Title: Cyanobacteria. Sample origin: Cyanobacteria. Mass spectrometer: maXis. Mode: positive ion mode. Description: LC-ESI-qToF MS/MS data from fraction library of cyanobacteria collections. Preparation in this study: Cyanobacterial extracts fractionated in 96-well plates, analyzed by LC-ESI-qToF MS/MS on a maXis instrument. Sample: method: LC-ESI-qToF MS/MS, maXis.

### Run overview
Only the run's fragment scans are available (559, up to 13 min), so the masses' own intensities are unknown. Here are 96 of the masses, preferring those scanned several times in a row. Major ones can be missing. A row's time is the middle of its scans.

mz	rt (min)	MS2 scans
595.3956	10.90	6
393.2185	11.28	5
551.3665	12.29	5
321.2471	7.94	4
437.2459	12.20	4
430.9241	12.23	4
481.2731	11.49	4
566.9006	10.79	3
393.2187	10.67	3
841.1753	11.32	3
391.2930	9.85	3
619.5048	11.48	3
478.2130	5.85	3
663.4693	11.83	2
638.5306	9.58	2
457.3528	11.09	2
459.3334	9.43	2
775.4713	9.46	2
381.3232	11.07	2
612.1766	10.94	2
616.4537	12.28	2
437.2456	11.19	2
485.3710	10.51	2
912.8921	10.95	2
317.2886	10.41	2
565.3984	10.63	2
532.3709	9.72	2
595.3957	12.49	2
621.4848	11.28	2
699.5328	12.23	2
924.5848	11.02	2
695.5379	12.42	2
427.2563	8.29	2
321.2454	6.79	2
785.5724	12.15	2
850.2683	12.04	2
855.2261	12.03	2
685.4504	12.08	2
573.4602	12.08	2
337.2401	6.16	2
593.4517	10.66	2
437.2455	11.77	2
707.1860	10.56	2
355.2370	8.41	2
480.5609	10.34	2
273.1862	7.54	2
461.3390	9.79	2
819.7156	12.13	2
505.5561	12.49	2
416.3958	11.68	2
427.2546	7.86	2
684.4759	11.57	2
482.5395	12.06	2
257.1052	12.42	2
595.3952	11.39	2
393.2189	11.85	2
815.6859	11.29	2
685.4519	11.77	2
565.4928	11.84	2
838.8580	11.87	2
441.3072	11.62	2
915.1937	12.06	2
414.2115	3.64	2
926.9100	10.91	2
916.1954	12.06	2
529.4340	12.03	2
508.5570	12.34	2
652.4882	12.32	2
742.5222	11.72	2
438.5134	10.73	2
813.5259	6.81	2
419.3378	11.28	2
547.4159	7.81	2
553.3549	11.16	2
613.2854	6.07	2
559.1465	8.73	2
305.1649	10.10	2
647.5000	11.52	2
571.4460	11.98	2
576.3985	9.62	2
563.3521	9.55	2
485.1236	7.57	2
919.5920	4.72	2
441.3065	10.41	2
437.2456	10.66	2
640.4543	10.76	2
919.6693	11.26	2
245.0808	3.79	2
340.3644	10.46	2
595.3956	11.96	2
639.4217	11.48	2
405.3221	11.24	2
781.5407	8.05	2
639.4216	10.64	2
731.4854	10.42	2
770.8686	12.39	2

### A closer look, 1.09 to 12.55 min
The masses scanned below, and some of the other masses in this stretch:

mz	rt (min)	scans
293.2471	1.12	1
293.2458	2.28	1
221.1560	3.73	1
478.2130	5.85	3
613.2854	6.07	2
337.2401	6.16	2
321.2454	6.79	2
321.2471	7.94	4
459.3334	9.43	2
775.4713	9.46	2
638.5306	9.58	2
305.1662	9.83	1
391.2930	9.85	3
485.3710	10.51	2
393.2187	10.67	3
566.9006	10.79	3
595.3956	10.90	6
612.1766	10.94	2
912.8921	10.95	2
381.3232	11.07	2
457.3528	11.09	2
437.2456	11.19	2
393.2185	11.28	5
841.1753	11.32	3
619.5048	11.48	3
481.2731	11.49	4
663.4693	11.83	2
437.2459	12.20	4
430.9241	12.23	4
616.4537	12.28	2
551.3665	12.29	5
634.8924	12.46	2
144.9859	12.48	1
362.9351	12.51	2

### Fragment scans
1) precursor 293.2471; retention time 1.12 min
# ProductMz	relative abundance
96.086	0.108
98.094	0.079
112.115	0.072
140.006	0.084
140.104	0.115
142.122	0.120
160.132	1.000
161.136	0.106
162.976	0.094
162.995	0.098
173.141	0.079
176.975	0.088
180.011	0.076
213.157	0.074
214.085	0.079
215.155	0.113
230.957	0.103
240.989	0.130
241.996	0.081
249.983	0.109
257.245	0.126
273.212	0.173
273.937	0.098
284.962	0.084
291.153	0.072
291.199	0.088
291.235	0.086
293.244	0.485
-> Tentatively Edetol, CC(O)CN(CCN(CC(C)O)CC(C)O)CC(C)O (C14H32N2O4, [M+H]+).
Peaks: m/z 142.122 C8H16NO+; m/z 160.132 C8H18NO2+; m/z 213.157 C11H21N2O2+; m/z 293.244 C14H33N2O4+ (precursor)
Possible structures for C14H32N2O4 [M+H]+ (probability): Edetol, CC(O)CN(CCN(CC(C)O)CC(C)O)CC(C)O, p=56%; none of these, p=44%

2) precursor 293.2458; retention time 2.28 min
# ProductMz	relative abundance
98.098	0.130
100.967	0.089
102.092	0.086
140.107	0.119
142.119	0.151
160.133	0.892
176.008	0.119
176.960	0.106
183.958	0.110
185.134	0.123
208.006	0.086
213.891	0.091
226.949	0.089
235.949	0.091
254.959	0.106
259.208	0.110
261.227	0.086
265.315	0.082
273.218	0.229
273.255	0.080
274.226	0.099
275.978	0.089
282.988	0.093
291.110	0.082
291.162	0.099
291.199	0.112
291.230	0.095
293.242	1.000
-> Tentatively Edetol, CC(O)CN(CCN(CC(C)O)CC(C)O)CC(C)O (C14H32N2O4, [M+H]+).

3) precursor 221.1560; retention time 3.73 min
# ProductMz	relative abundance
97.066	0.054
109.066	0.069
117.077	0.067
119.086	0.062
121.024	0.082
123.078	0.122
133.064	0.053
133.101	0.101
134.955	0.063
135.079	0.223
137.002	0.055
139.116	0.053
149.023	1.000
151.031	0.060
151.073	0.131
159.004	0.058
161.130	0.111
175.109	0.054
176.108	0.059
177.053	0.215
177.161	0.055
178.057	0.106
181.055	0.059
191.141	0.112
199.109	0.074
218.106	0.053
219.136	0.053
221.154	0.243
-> Best ion formula, uncertain: C14H21O2+. A better scan would help confirm this. Some main peaks are unassigned, so the spectrum may be mixed.

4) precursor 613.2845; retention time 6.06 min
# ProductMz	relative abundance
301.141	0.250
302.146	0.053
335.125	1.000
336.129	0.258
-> Best ion formula, uncertain: C35H39N4O6+. The selected precursor is its M+2 isotope peak.

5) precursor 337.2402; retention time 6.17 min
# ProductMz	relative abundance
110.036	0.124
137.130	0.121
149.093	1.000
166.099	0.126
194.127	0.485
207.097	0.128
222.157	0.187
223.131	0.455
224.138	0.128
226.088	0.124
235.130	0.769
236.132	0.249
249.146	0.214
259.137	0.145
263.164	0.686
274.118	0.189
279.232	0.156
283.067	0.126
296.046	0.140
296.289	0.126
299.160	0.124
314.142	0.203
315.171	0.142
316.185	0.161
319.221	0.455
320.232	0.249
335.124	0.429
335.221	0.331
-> Best ion formula, uncertain: C20H33O4+. A better scan would help confirm this.

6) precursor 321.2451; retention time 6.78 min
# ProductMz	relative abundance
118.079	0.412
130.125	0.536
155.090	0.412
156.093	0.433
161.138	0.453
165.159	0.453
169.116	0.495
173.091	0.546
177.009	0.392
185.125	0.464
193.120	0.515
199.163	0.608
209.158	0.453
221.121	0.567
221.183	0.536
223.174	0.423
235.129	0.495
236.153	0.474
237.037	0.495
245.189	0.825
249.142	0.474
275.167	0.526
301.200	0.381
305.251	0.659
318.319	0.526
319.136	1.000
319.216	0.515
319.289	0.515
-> Best ion formula, uncertain: C20H33O3+. A better scan would help confirm this.

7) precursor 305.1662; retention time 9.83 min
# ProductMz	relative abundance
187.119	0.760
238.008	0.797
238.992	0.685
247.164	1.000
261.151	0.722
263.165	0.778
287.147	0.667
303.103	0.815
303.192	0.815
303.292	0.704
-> Best ion formula, uncertain: C20H21N2O+.

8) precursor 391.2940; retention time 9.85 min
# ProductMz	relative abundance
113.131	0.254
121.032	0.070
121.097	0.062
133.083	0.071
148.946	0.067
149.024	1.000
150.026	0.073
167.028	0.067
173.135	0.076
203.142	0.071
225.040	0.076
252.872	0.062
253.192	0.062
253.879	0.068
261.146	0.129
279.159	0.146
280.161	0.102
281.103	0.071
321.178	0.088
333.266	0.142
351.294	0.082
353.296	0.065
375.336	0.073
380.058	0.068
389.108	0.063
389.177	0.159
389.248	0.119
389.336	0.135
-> Best ion formula, uncertain: C26H40NaO+. Another ion of the same compound would help confirm this. Some main peaks are unassigned, so the spectrum may be mixed.

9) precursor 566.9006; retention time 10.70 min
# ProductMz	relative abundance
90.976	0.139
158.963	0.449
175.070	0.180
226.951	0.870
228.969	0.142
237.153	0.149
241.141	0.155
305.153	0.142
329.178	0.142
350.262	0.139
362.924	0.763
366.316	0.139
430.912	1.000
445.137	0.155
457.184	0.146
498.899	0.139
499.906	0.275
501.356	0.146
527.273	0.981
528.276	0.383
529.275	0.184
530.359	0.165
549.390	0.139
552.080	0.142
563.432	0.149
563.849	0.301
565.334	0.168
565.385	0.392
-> Likely inorganic or metal-containing ion. A better scan would help confirm this.

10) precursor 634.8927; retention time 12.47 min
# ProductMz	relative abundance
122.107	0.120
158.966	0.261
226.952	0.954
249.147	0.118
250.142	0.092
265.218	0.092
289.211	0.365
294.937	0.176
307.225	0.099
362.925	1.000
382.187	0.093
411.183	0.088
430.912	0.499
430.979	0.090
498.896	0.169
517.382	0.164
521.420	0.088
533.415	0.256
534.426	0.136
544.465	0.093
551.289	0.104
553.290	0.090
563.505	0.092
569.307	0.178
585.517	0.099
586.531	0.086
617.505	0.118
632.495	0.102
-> Likely inorganic or metal-containing ion. A better scan would help confirm this.

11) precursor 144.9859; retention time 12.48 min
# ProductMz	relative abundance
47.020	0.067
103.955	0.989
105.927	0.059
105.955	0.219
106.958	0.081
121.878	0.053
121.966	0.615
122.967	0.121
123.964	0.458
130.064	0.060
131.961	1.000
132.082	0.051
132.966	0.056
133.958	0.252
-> Likely inorganic or metal-containing ion.

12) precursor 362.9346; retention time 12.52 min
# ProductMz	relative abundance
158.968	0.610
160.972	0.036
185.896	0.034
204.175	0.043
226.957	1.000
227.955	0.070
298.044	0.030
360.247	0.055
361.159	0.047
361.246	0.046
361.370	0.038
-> Likely inorganic or metal-containing ion.

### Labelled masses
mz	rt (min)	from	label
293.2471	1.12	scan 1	tentatively Edetol, C14H32N2O4 [M+H]+, usually a lab contaminant
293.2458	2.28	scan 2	tentatively Edetol, C14H32N2O4 [M+H]+, usually a lab contaminant
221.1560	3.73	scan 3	tentatively C14H21O2+ (the spectrum may be mixed)
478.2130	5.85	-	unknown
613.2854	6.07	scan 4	perhaps an isotope peak of C35H39N4O6+
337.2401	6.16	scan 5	tentatively C20H33O4+
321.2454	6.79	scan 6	tentatively C20H33O3+
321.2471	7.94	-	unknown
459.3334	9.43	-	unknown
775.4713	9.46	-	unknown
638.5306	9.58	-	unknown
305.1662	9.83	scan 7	tentatively C20H21N2O+
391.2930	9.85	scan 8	tentatively C26H40NaO+ (the spectrum may be mixed)
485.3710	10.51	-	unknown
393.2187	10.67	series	likely a PEG-type polymer or detergent, one of a series with steps of C2H4O
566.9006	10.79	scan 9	probably an inorganic or metal-containing ion
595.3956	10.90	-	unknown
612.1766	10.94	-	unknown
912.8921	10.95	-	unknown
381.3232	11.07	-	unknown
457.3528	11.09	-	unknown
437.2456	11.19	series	likely a PEG-type polymer or detergent, one of a series with steps of C2H4O
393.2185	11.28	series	likely a PEG-type polymer or detergent, one of a series with steps of C2H4O
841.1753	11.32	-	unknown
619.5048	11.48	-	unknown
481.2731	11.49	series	likely a PEG-type polymer or detergent, one of a series with steps of C2H4O
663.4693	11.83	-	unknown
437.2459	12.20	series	likely a PEG-type polymer or detergent, one of a series with steps of C2H4O
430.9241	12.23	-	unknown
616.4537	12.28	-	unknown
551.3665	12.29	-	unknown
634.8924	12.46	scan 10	probably an inorganic or metal-containing ion
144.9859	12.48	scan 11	probably an inorganic or metal-containing ion
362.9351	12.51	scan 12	probably an inorganic or metal-containing ion